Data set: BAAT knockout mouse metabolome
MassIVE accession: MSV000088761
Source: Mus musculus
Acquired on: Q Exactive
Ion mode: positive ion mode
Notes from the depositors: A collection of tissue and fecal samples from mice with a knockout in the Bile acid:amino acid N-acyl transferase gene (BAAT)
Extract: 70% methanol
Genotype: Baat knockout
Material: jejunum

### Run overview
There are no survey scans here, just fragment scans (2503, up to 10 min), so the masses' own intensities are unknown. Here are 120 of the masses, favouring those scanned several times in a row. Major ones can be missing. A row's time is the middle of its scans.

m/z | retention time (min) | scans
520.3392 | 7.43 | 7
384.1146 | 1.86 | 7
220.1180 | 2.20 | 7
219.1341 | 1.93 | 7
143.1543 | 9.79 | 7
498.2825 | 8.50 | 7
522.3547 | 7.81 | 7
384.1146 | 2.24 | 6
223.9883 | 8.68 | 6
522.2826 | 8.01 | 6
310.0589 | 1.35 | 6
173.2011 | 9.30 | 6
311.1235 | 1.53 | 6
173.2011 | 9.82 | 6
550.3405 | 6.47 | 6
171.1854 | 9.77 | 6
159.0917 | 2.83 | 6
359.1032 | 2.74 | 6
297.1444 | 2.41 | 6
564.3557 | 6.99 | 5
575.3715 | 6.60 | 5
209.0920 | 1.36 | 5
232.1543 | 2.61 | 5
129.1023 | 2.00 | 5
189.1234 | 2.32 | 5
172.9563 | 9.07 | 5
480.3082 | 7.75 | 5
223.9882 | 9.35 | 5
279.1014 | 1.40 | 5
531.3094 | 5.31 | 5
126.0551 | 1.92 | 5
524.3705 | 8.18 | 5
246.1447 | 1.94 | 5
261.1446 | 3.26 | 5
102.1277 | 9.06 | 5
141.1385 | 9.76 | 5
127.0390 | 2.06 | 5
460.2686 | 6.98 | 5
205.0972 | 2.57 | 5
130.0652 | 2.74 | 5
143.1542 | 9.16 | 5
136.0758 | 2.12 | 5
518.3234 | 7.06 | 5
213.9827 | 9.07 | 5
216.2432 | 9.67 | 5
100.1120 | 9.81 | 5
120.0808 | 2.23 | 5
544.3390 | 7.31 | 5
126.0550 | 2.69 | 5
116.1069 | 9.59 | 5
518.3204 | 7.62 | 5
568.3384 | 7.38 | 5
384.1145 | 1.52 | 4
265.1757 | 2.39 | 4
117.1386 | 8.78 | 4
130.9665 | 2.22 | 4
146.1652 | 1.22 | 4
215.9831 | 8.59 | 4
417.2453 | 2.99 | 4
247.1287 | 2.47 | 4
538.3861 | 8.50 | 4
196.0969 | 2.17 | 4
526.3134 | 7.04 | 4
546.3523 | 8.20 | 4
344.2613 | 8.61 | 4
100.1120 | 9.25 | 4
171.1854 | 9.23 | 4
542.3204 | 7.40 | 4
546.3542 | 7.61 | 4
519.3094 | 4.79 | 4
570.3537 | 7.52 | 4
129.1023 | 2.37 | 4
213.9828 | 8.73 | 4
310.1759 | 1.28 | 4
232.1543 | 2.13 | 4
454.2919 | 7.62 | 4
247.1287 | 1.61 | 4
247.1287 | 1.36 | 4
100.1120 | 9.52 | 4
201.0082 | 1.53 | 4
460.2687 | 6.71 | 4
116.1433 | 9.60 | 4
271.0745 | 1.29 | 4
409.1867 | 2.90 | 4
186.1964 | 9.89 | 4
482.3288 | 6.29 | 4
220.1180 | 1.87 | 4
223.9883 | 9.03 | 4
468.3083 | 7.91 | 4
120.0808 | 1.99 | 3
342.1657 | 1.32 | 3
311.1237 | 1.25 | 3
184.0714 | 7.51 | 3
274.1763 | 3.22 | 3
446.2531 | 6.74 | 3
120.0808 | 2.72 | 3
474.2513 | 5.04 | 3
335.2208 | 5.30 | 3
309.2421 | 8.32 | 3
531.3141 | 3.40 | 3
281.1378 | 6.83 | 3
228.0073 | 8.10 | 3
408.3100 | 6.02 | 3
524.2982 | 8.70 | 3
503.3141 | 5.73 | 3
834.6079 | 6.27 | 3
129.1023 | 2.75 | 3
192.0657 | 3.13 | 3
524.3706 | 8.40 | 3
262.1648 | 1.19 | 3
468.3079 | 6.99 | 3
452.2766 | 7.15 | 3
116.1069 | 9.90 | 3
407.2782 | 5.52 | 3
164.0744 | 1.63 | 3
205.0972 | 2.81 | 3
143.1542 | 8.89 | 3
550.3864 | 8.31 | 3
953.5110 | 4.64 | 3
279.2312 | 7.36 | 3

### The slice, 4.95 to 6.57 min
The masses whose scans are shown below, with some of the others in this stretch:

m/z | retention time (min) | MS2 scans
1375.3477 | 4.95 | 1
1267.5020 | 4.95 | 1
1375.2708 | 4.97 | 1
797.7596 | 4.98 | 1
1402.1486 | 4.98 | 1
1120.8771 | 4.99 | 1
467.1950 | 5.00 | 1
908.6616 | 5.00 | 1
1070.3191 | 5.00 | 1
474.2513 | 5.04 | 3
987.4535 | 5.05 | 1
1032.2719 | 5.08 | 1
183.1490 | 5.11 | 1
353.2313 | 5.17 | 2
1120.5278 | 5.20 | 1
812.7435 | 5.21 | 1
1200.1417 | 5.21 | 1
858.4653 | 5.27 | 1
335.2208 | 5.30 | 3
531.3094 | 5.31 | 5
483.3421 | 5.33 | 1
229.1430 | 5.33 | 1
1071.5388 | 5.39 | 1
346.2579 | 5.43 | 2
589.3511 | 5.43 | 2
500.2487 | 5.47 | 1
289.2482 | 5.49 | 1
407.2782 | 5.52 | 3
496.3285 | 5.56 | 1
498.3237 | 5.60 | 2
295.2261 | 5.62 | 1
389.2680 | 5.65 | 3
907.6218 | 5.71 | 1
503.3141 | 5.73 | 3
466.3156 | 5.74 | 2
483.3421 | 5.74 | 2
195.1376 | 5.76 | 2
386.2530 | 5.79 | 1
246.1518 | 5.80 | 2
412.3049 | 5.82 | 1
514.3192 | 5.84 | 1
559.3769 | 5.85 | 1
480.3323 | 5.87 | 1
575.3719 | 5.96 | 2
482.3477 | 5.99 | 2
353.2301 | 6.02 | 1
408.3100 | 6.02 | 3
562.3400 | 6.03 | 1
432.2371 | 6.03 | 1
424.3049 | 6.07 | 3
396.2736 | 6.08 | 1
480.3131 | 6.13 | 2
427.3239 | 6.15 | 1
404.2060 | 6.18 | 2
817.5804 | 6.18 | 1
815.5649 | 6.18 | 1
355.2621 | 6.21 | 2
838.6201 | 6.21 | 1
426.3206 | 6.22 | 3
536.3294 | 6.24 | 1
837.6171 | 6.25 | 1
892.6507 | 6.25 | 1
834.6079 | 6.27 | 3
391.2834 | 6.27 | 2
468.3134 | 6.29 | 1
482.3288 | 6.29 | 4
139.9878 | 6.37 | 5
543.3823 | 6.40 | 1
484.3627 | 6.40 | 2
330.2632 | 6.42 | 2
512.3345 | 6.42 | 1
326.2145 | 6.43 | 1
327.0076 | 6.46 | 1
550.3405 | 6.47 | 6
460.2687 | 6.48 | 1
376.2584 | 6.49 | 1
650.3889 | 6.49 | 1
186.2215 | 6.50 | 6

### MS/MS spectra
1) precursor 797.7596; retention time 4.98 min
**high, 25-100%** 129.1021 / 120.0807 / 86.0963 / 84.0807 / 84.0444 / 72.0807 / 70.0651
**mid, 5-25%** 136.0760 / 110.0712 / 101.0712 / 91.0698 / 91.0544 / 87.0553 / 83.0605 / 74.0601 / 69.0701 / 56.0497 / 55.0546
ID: Fragments with one fitting formula: 136.0760 C8H10NO+, 129.1021 C6H13N2O+, 120.0807 C8H10N+, 110.0712 C5H8N3+, 101.0712 C4H9N2O+, 91.0544 C7H7+, 87.0553 C3H7N2O+, 86.0963 C5H12N+, 84.0807 C5H10N+, 84.0444 C4H6NO+, 83.0605 C4H7N2+, 74.0601 C3H8NO+, 72.0807 C4H10N+, 70.0651 C4H8N+, 69.0701 C5H9+, 56.0497 C3H6N+, 55.0546 C4H7+. Often a marker: 136.0760 (tyrosine immonium), 120.0807 (phenylalanine immonium), 110.0712 (histidine immonium); isomers are possible.

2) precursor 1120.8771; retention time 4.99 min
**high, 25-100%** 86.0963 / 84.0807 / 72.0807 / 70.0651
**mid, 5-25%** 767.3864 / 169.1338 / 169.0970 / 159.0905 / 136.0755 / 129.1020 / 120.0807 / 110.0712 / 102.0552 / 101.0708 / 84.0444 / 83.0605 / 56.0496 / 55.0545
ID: Fragments with one fitting formula: 169.1338 C9H17N2O+, 169.0970 C8H13N2O2+, 136.0755 C8H10NO+, 129.1020 C6H13N2O+, 120.0807 C8H10N+, 110.0712 C5H8N3+, 102.0552 C4H8NO2+, 101.0708 C4H9N2O+, 86.0963 C5H12N+, 84.0807 C5H10N+, 84.0444 C4H6NO+, 83.0605 C4H7N2+, 72.0807 C4H10N+, 70.0651 C4H8N+, 56.0496 C3H6N+, 55.0545 C4H7+. Often a marker: 120.0807 (phenylalanine immonium), 110.0712 (histidine immonium), 86.0963 (leucine or isoleucine immonium); isomers are possible.

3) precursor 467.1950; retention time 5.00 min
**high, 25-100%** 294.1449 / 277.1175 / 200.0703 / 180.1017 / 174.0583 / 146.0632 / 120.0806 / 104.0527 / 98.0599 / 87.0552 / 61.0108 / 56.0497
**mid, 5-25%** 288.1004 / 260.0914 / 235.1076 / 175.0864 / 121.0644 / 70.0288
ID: Likely formula C21H30N4O6S ([M+H]+, ion C21H31N4O6S+). Estimated probability 0.99. Likely class: Polypeptides.
Ranked candidates for C21H30N4O6S [M+H]+:
  COC(=O)C(Cc1ccccc1)NC(=O)C(CC(N)=O)NC(=O)C(CCSC)NC(C)=O (in silico) (0.23)
  none of these (0.77)
Assigned peaks:
  56.0497 C3H6N+
  61.0108 C2H5S+
  70.0288 C3H4NO+
  87.0552 C3H7N2O+
  98.0599 C5H8NO+
  104.0527 C4H10NS+
  120.0806 C8H10N+
  121.0644 C8H9O+
  146.0632 C6H12NOS+
  174.0583 C7H12NO2S+
  175.0864 C10H11N2O+
  180.1017 C10H14NO2+
  235.1076 C12H15N2O3+
  277.1175 C14H17N2O4+
  294.1449 C14H20N3O4+

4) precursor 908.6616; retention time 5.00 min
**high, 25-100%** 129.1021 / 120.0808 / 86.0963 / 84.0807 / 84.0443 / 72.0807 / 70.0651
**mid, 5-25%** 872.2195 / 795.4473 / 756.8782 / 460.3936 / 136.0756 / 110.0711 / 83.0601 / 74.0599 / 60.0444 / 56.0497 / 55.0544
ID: Fragments with one fitting formula: 136.0756 C8H10NO+, 129.1021 C6H13N2O+, 120.0808 C8H10N+, 110.0711 C5H8N3+, 86.0963 C5H12N+, 84.0807 C5H10N+, 84.0443 C4H6NO+, 83.0601 C4H7N2+, 74.0599 C3H8NO+, 72.0807 C4H10N+, 70.0651 C4H8N+, 60.0444 C2H6NO+, 56.0497 C3H6N+, 55.0544 C4H7+. Often a marker: 120.0808 (phenylalanine immonium), 110.0711 (histidine immonium), 86.0963 (leucine or isoleucine immonium); isomers are possible.

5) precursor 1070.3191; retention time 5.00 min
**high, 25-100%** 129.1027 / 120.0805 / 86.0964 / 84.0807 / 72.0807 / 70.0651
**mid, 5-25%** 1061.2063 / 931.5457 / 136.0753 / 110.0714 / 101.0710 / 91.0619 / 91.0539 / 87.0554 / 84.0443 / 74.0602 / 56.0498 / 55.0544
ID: Fragments with one fitting formula: 129.1027 C6H13N2O+, 120.0805 C8H10N+, 101.0710 C4H9N2O+, 91.0539 C7H7+, 87.0554 C3H7N2O+, 86.0964 C5H12N+, 84.0807 C5H10N+, 84.0443 C4H6NO+, 74.0602 C3H8NO+, 72.0807 C4H10N+, 70.0651 C4H8N+, 56.0498 C3H6N+, 55.0544 C4H7+. Often a marker: 120.0805 (phenylalanine immonium), 86.0964 (leucine or isoleucine immonium), 84.0807 (lysine or pipecolate immonium); isomers are possible.

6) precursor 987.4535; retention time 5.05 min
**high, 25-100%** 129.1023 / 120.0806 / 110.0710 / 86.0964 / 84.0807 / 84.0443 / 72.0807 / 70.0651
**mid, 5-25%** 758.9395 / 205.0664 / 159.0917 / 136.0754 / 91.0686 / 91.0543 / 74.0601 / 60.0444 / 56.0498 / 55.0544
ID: Fragments with one fitting formula: 159.0917 C10H11N2+, 129.1023 C6H13N2O+, 120.0806 C8H10N+, 110.0710 C5H8N3+, 91.0543 C7H7+, 86.0964 C5H12N+, 84.0807 C5H10N+, 84.0443 C4H6NO+, 74.0601 C3H8NO+, 72.0807 C4H10N+, 70.0651 C4H8N+, 60.0444 C2H6NO+, 56.0498 C3H6N+, 55.0544 C4H7+. Often a marker: 120.0806 (phenylalanine immonium), 110.0710 (histidine immonium), 86.0964 (leucine or isoleucine immonium); isomers are possible.

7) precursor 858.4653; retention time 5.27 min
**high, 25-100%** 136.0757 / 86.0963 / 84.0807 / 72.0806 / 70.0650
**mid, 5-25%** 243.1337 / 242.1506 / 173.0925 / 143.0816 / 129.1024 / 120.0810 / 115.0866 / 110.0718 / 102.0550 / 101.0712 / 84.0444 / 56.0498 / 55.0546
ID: Fragments with one fitting formula: 143.0816 C6H11N2O2+, 136.0757 C8H10NO+, 129.1024 C6H13N2O+, 120.0810 C8H10N+, 115.0866 C5H11N2O+, 102.0550 C4H8NO2+, 101.0712 C4H9N2O+, 86.0963 C5H12N+, 84.0807 C5H10N+, 84.0444 C4H6NO+, 72.0806 C4H10N+, 70.0650 C4H8N+, 56.0498 C3H6N+, 55.0546 C4H7+. Often a marker: 136.0757 (tyrosine immonium), 86.0963 (leucine or isoleucine immonium), 84.0807 (lysine or pipecolate immonium); isomers are possible.

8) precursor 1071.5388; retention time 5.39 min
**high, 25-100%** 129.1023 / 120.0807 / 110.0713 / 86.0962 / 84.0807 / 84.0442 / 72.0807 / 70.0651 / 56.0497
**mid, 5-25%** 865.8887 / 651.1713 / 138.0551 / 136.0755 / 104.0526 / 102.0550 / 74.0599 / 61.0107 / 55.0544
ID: Fragments with one fitting formula: 138.0551 C7H8NO2+, 136.0755 C8H10NO+, 129.1023 C6H13N2O+, 120.0807 C8H10N+, 110.0713 C5H8N3+, 102.0550 C4H8NO2+, 86.0962 C5H12N+, 84.0807 C5H10N+, 84.0442 C4H6NO+, 74.0599 C3H8NO+, 72.0807 C4H10N+, 70.0651 C4H8N+, 56.0497 C3H6N+, 55.0544 C4H7+. Often a marker: 136.0755 (tyrosine immonium), 120.0807 (phenylalanine immonium), 110.0713 (histidine immonium); isomers are possible.

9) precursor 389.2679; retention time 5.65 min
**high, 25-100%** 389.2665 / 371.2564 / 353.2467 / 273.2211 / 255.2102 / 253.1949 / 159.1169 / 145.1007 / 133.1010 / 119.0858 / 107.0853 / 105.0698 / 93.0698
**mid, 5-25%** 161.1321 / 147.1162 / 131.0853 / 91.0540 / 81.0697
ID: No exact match. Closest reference: Resibufogenin, CC12CCC(O)CC1CCC1C2CCC2(C)C(c3ccc(=O)oc3)CC3OC312 ([M+H]+ 385.2373), shifted by +4.0313 (+H4). (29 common, 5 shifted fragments) Formula C24H36O4, [M+H]+. Most simply four more hydrogens, position undetermined. The link is tentative.
Assigned peaks:
  81.0697 C6H9+
  91.0540 C7H7+
  93.0698 C7H9+
  105.0698 C8H9+
  107.0853 C8H11+
  119.0858 C9H11+
  131.0853 C10H11+
  133.1010 C10H13+
  145.1007 C11H13+
  147.1162 C11H15+
  159.1169 C12H15+
  161.1321 C12H17+
  253.1949 C19H25+
  255.2102 C19H27+
  353.2467 C24H33O2+
  371.2564 C24H35O3+
  389.2665 C24H37O4+ precursor

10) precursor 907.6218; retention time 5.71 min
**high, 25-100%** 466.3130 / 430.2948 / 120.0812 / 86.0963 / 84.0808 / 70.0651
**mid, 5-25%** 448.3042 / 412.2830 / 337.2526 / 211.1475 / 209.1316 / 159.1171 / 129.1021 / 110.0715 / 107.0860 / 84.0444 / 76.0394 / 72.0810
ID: Likely formula C25H43NO6 ([2M+H]+, ion C50H87N2O12+). This ion alone may not settle the call. Estimated probability 0.72.
Assigned peaks:
  70.0651 C4H8N+
  72.0810 C4H10N+
  76.0394 C2H6NO2+
  84.0444 C4H6NO+
  84.0808 C5H10N+
  86.0963 C5H12N+
  107.0860 C8H11+
  120.0812 C8H10N+
  129.1021 C6H13N2O+
  159.1171 C12H15+
  209.1316 C16H17+
  211.1475 C16H19+
  337.2526 C24H33O+
  412.2830 C26H38NO3+
  430.2948 C26H40NO4+
  448.3042 C26H42NO5+

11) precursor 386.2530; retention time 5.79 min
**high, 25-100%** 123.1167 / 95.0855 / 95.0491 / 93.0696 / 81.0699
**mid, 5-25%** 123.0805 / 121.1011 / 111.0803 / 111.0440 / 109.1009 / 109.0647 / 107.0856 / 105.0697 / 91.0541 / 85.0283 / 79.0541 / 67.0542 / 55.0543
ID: Likely formula C20H32O6 ([M+NH4]+, ion C20H36NO6+). Estimated probability 0.98.
Assigned peaks:
  55.0543 C4H7+
  67.0542 C5H7+
  79.0541 C6H7+
  81.0699 C6H9+
  85.0283 C4H5O2+
  91.0541 C7H7+
  93.0696 C7H9+
  95.0491 C6H7O+
  95.0855 C7H11+
  105.0697 C8H9+
  107.0856 C8H11+
  109.0647 C7H9O+
  109.1009 C8H13+
  111.0440 C6H7O2+
  111.0803 C7H11O+
  121.1011 C9H13+
  123.0805 C8H11O+
  123.1167 C9H15+

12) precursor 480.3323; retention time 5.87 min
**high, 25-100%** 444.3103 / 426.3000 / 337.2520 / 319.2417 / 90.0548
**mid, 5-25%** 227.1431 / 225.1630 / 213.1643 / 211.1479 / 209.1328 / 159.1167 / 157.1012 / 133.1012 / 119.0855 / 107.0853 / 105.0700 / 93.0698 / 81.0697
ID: Ala-CA, CC(NC(=O)CCC(C)C1CCC2C3C(O)CC4CC(O)CCC4(C)C3CC(O)C12C)C(=O)O or a close isomer (C27H45NO6, [M+H]+). Estimated probability 0.92. Likely class: Steroids and steroid derivatives.
Ranked candidates for C27H45NO6 [M+H]+:
  Ala-CA, CC(NC(=O)CCC(C)C1CCC2C3C(O)CC4CC(O)CCC4(C)C3CC(O)C12C)C(=O)O (0.17)
  CC(CCC(=O)NCCC(=O)O)C1CCC2C3C(O)CC4CC(O)CCC4(C)C3CC(O)C12C (0.03)
  none of these (0.80)
Assigned peaks:
  81.0697 C6H9+
  90.0548 C3H8NO2+
  93.0698 C7H9+
  105.0700 C8H9+
  107.0853 C8H11+
  119.0855 C9H11+
  133.1012 C10H13+
  157.1012 C12H13+
  159.1167 C12H15+
  209.1328 C16H17+
  211.1479 C16H19+
  213.1643 C16H21+
  225.1630 C17H21+
  227.1431 C16H19O+
  319.2417 C24H31+
  337.2520 C24H33O+
  426.3000 C27H40NO3+
  444.3103 C27H42NO4+

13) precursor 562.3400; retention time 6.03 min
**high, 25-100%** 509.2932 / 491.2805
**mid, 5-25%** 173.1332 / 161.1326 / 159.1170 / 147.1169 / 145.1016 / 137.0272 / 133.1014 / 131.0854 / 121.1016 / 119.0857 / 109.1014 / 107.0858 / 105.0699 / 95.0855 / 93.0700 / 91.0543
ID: Likely formula C28H48O8S ([M+NH4]+, ion C28H52NO8S+). Estimated probability 0.92. Likely class: Steroids and steroid derivatives.
Assigned peaks:
  91.0543 C7H7+
  93.0700 C7H9+
  95.0855 C7H11+
  105.0699 C8H9+
  107.0858 C8H11+
  109.1014 C8H13+
  119.0857 C9H11+
  121.1016 C9H13+
  131.0854 C10H11+
  133.1014 C10H13+
  137.0272 C4H9O3S+
  145.1016 C11H13+
  147.1169 C11H15+
  159.1170 C12H15+
  161.1326 C12H17+
  173.1332 C13H17+
  491.2805 C28H43O5S+
  509.2932 C28H45O6S+

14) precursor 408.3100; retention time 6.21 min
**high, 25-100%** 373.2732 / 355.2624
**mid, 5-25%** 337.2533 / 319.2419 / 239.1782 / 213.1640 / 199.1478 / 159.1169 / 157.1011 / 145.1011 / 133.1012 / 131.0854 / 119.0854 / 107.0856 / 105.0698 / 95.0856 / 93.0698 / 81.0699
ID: Tentatively 7alpha-hydroxy-3-oxo-5beta-cholan-24-oate, CC(CCC(=O)O)C1CCC2C3C(O)CC4CC(=O)CCC4(C)C3CCC12C or a related isomer (C24H38O4, [M+NH4]+). Estimated probability 0.67. Likely class: Steroids and steroid derivatives.
Assigned peaks:
  81.0699 C6H9+
  93.0698 C7H9+
  95.0856 C7H11+
  105.0698 C8H9+
  107.0856 C8H11+
  119.0854 C9H11+
  131.0854 C10H11+
  133.1012 C10H13+
  145.1011 C11H13+
  157.1011 C12H13+
  159.1169 C12H15+
  199.1478 C15H19+
  213.1640 C16H21+
  319.2419 C24H31+
  337.2533 C24H33O+
  355.2624 C24H35O2+
  373.2732 C24H37O3+

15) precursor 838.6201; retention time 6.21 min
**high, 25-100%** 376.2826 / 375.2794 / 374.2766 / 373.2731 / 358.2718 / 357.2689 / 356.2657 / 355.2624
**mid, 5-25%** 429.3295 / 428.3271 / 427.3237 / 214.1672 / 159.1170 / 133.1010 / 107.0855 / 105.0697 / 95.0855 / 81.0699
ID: Fragments with one fitting formula: 159.1170 C12H15+, 133.1010 C10H13+, 107.0855 C8H11+, 105.0697 C8H9+, 95.0855 C7H11+, 81.0699 C6H9+.

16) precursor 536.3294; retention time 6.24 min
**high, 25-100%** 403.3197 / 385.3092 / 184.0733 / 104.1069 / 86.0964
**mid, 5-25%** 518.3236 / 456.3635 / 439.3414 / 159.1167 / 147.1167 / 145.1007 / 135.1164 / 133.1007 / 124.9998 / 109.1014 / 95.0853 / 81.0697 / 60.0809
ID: Fragments with one fitting formula: 159.1167 C12H15+, 147.1167 C11H15+, 145.1007 C11H13+, 135.1164 C10H15+, 133.1007 C10H13+, 109.1014 C8H13+, 104.1069 C5H14NO+, 95.0853 C7H11+, 86.0964 C5H12N+, 81.0697 C6H9+, 60.0809 C3H10N+. Often a marker: 104.1069 (choline); isomers are possible.

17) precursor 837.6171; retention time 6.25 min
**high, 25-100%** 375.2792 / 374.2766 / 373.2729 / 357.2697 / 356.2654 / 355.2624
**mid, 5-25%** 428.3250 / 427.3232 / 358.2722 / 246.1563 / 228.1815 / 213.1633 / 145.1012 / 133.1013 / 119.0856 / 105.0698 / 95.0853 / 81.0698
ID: Fragments with one fitting formula: 145.1012 C11H13+, 133.1013 C10H13+, 119.0856 C9H11+, 105.0698 C8H9+, 95.0853 C7H11+, 81.0698 C6H9+.

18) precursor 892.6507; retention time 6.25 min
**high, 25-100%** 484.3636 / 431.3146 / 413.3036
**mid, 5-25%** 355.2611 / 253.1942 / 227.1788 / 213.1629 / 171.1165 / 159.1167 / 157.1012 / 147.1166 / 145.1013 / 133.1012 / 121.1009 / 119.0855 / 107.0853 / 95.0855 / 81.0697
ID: Fragments with one fitting formula: 171.1165 C13H15+, 159.1167 C12H15+, 157.1012 C12H13+, 147.1166 C11H15+, 145.1013 C11H13+, 133.1012 C10H13+, 121.1009 C9H13+, 119.0855 C9H11+, 107.0853 C8H11+, 95.0855 C7H11+, 81.0697 C6H9+.

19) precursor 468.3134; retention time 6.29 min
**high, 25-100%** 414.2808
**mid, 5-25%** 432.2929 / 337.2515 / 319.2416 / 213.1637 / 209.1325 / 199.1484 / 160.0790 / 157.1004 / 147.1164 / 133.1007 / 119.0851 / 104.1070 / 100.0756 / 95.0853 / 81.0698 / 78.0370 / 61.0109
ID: Likely formula C26H45NO4S ([M+H]+, ion C26H46NO4S+). Estimated probability 0.96. Likely class: Steroids and steroid derivatives.
Ranked candidates for C26H45NO4S [M+H]+:
  CC(CCC(=O)NCCS)C1CCC2C3C(O)CC4CC(O)CCC4(C)C3CC(O)C12C (in silico) (0.17)
  none of these (0.83)
Assigned peaks:
  61.0109 C2H5S+
  78.0370 C2H8NS+
  81.0698 C6H9+
  95.0853 C7H11+
  100.0756 C5H10NO+
  104.1070 C5H14NO+
  119.0851 C9H11+
  133.1007 C10H13+
  147.1164 C11H15+
  157.1004 C12H13+
  160.0790 C7H14NOS+
  199.1484 C15H19+
  209.1325 C16H17+
  213.1637 C16H21+
  319.2416 C24H31+
  337.2515 C24H33O+
  414.2808 C26H40NOS+
  432.2929 C26H42NO2S+

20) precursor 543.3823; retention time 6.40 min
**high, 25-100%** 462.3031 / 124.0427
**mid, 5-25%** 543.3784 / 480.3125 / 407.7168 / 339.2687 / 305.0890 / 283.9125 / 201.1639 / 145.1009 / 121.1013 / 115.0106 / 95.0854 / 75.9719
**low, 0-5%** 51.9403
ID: Fragments with one fitting formula: 145.1009 C11H13+, 121.1013 C9H13+, 95.0854 C7H11+.

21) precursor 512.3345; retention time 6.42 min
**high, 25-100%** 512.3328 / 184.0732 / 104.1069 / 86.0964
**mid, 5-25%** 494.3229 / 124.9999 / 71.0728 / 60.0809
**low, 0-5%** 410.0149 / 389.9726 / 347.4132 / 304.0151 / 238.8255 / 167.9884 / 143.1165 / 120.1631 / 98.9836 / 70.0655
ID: A weak lead: LPC 16:0;O, C24H50NO8P, [M+H]+. Estimated probability 0.97.
Assigned peaks:
  60.0809 C3H10N+
  86.0964 C5H12N+
  104.1069 C5H14NO+
  124.9999 C2H6O4P+
  184.0732 C5H15NO4P+
  494.3229 C24H49NO7P+
  512.3328 C24H51NO8P+ precursor

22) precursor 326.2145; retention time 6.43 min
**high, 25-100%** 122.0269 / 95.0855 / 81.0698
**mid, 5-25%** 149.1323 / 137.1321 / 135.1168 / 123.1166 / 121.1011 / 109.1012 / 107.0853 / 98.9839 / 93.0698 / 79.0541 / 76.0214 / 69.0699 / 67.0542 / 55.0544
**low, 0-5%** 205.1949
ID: Likely S-farnesylcysteine, CC(C)=CCCC(C)=CCCC(C)=CCSCC(N)C(=O)O (C18H31NO2S, [M+H]+). Estimated probability 0.70. Likely class: Prenol lipids.
Ranked candidates for C18H31NO2S [M+H]+:
  S-farnesylcysteine, CC(C)=CCCC(C)=CCCC(C)=CCSCC(N)C(=O)O (0.70)
  CC(C)=CCCC(C)=CCCC(C)=CCNC(CS)C(=O)O (0.08)
  none of these (0.22)
Assigned peaks:
  55.0544 C4H7+
  67.0542 C5H7+
  69.0699 C5H9+
  76.0214 C2H6NS+
  79.0541 C6H7+
  81.0698 C6H9+
  93.0698 C7H9+
  95.0855 C7H11+
  107.0853 C8H11+
  109.1012 C8H13+
  121.1011 C9H13+
  122.0269 C3H8NO2S+
  123.1166 C9H15+
  135.1168 C10H15+
  137.1321 C10H17+
  149.1323 C11H17+
  205.1949 C15H25+

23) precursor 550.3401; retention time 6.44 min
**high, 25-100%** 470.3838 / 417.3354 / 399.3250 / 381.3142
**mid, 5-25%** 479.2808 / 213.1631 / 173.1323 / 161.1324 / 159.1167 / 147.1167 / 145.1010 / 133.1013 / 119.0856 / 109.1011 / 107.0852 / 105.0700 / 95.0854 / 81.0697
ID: Ion formula C27H52NO8S+; adduct and structure open. Estimated probability 0.99. Likely class: Steroids and steroid derivatives.
Assigned peaks:
  81.0697 C6H9+
  95.0854 C7H11+
  105.0700 C8H9+
  107.0852 C8H11+
  109.1011 C8H13+
  119.0856 C9H11+
  133.1013 C10H13+
  145.1010 C11H13+
  147.1167 C11H15+
  159.1167 C12H15+
  161.1324 C12H17+
  173.1323 C13H17+
  213.1631 C16H21+
  470.3838 C27H52NO5+
  479.2808 C27H43O5S+

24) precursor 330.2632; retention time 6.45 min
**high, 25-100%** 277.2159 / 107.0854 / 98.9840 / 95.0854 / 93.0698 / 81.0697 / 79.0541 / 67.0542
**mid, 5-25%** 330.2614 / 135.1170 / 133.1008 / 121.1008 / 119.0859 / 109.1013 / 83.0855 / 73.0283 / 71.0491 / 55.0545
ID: Likely formula C18H32O4 ([M+NH4]+, ion C18H36NO4+). Estimated probability 0.92.
Assigned peaks:
  55.0545 C4H7+
  67.0542 C5H7+
  71.0491 C4H7O+
  73.0283 C3H5O2+
  79.0541 C6H7+
  81.0697 C6H9+
  83.0855 C6H11+
  93.0698 C7H9+
  95.0854 C7H11+
  107.0854 C8H11+
  109.1013 C8H13+
  119.0859 C9H11+
  121.1008 C9H13+
  133.1008 C10H13+
  135.1170 C10H15+
  277.2159 C18H29O2+
  330.2614 C18H36NO4+ precursor

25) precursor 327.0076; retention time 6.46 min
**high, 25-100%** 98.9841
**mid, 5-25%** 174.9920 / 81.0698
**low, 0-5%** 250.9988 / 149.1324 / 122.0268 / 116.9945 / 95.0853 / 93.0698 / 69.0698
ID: Tentative composition C9H19Cl3O4P+. Estimated probability 0.80.
Ranked candidates for C9H18Cl3O4P [M+H]+:
  Tris(2-chloropropyl) phosphate, CC(Cl)COP(=O)(OCC(C)Cl)OCC(C)Cl (0.37)
  Tris(1-chloro-2-propyl)phosphate, CC(CCl)OP(=O)(OC(C)CCl)OC(C)CCl (0.17)
  bis(1-chloropropan-2-yl) 2-chloropropyl phosphate, CC(Cl)COP(=O)(OC(C)CCl)OC(C)CCl (0.06)
  1-chloropropan-2-yl bis(2-chloropropyl) phosphate, CC(Cl)COP(=O)(OCC(C)Cl)OC(C)CCl (0.04)
  Tris(3-chloropropyl) phosphate, O=P(OCCCCl)(OCCCCl)OCCCCl (0.04)
  none of these (0.32)
Assigned peaks:
  81.0698 C6H9+
  250.9988 C6H14Cl2O4P+

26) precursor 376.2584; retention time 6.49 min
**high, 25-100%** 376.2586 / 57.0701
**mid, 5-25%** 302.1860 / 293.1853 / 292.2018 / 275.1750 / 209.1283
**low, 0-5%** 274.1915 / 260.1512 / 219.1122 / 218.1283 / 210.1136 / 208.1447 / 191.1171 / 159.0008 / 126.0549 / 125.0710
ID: Likely CC(C)(C)C(=O)Nc1cc(NC(=O)C(C)(C)C)cc(NC(=O)C(C)(C)C)c1 (C21H33N3O3, [M+H]+). Estimated probability 0.75. Likely class: Benzene and substituted derivatives.
Ranked candidates for C21H33N3O3 [M+H]+:
  CC(C)(C)C(=O)Nc1cc(NC(=O)C(C)(C)C)cc(NC(=O)C(C)(C)C)c1 (0.75)
  none of these (0.25)
Assigned peaks:
  57.0701 C4H9+
  125.0710 C6H9N2O+
  126.0549 C6H8NO2+
  208.1447 C11H18N3O+
  209.1283 C11H17N2O2+
  218.1283 C12H16N3O+
  219.1122 C12H15N2O2+
  275.1750 C16H23N2O2+
  292.2018 C16H26N3O2+
  293.1853 C16H25N2O3+
  302.1860 C17H24N3O2+
  376.2586 C21H34N3O3+ precursor

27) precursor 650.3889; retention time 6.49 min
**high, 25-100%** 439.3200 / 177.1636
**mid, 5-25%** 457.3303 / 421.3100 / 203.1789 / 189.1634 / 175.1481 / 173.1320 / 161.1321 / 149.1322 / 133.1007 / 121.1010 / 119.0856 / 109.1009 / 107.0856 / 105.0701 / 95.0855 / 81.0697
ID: Likely formula C35H52O10 ([M+NH4]+, ion C35H56NO10+). Estimated probability 0.89.
Assigned peaks:
  81.0697 C6H9+
  95.0855 C7H11+
  105.0701 C8H9+
  107.0856 C8H11+
  109.1009 C8H13+
  119.0856 C9H11+
  121.1010 C9H13+
  133.1007 C10H13+
  149.1322 C11H17+
  161.1321 C12H17+
  173.1320 C13H17+
  175.1481 C13H19+
  177.1636 C13H21+
  189.1634 C14H21+
  203.1789 C15H23+
  421.3100 C29H41O2+
  439.3200 C29H43O3+
  457.3303 C29H45O4+

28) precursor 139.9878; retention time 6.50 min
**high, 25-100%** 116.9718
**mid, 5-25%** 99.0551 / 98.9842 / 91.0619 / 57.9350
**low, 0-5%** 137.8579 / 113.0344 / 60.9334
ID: Reads as inorganic or metal-containing ion. A better scan would help confirm this. Estimated probability 0.78.

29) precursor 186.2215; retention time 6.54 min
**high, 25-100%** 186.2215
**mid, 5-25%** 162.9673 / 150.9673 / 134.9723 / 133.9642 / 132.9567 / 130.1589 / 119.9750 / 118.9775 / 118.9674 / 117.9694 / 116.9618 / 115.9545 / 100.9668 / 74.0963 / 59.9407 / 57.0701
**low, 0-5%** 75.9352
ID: Ion formula C12H28N+; adduct and structure open.

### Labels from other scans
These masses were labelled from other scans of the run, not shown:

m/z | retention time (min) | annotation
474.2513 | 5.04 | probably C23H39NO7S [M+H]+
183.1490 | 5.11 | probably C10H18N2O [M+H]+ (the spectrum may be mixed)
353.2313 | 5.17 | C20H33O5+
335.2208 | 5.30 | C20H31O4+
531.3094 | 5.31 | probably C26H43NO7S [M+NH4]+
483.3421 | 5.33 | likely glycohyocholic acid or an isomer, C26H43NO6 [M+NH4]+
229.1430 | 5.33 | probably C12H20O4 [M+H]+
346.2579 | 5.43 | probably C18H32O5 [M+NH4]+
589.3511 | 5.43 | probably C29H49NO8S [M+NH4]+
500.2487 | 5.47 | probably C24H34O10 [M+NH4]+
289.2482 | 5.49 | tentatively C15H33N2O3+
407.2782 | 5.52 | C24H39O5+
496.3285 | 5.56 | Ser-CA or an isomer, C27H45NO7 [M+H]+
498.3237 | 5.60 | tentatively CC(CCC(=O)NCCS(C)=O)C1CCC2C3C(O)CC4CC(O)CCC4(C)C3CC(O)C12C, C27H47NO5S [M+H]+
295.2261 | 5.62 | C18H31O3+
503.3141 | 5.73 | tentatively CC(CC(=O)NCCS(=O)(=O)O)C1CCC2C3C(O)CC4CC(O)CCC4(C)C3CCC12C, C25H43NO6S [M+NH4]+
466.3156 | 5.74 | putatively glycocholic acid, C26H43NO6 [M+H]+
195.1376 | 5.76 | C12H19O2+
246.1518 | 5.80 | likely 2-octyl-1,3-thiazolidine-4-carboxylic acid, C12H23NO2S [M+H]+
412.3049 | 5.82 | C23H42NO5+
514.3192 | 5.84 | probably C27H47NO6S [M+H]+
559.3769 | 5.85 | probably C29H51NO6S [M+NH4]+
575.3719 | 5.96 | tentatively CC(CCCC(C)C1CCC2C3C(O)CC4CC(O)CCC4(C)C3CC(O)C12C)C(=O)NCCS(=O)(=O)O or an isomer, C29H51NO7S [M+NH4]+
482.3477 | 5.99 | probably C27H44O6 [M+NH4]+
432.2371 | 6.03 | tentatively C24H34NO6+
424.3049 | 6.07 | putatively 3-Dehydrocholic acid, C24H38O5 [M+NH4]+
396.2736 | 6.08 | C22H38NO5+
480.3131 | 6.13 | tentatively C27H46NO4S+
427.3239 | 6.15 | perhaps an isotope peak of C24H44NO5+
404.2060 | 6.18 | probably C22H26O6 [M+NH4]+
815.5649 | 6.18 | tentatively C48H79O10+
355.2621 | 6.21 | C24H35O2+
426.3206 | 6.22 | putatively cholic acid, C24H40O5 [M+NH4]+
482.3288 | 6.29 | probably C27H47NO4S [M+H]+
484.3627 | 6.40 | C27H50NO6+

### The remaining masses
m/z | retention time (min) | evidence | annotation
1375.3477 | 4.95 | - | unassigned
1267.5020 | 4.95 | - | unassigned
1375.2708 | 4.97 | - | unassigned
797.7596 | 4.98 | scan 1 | unassigned
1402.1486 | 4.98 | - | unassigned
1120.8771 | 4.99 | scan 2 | unassigned
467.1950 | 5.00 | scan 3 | probably C21H30N4O6S [M+H]+
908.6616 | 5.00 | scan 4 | unassigned
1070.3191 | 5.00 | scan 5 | unassigned
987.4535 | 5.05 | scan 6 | unassigned
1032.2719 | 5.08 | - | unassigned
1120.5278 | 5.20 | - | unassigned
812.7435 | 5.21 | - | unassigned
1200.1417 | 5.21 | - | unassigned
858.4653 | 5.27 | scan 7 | unassigned
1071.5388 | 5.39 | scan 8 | unassigned
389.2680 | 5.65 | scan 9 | probably C24H36O4 [M+H]+
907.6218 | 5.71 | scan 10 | probably C25H43NO6 [2M+H]+
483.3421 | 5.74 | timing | probably [M+NH4]+ of the molecule that gives 466.3156 (putatively glycocholic acid)
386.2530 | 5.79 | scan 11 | probably C20H32O6 [M+NH4]+
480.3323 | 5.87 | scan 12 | Ala-CA or an isomer, C27H45NO6 [M+H]+
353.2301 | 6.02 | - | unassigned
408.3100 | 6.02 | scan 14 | tentatively 7alpha-hydroxy-3-oxo-5beta-cholan-24-oate or an isomer, C24H38O4 [M+NH4]+
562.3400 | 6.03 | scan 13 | probably C28H48O8S [M+NH4]+
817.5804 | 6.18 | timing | probably [2M+H]+ of the molecule that gives 426.3206 (putatively cholic acid)
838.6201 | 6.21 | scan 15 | unassigned
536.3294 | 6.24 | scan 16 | unassigned
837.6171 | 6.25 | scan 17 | unassigned
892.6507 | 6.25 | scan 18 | unassigned
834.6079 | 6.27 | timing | probably [2M+NH4]+ of the molecule that gives 426.3206 (putatively cholic acid)
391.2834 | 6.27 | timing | probably [M+H-H2O]+ of the molecule that gives 426.3206 (putatively cholic acid)
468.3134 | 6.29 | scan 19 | probably C26H45NO4S [M+H]+
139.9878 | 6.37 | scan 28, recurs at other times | probably an inorganic or metal-containing ion (perhaps background, or a peak's tail)
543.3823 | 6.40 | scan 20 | unassigned
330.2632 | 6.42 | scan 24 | probably C18H32O4 [M+NH4]+
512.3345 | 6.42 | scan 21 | tentatively LPC 16:0;O, C24H50NO8P [M+H]+
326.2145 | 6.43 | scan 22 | likely S-farnesylcysteine, C18H31NO2S [M+H]+
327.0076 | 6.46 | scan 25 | tentatively C9H19Cl3O4P+
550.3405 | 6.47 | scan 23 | C27H52NO8S+
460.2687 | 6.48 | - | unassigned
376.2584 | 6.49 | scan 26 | likely CC(C)(C)C(=O)Nc1cc(NC(=O)C(C)(C)C)cc(NC(=O)C(C)(C)C)c1, C21H33N3O3 [M+H]+, usually a lab contaminant
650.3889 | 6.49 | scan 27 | probably C35H52O10 [M+NH4]+
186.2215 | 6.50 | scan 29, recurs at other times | probably C12H28N+ (perhaps background, or a peak's tail)

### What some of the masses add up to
- At 5.74 min, 2 masses probably come from one molecule, putatively glycocholic acid (C26H43NO6): 466.3156 [M+H]+ and 483.3421 [M+NH4]+.
- At 6.22 min, 4 masses probably come from one molecule, putatively cholic acid (C24H40O5): 426.3206 [M+NH4]+, 391.2834 [M+H-H2O]+, 817.5804 [2M+H]+ and 834.6079 [2M+NH4]+.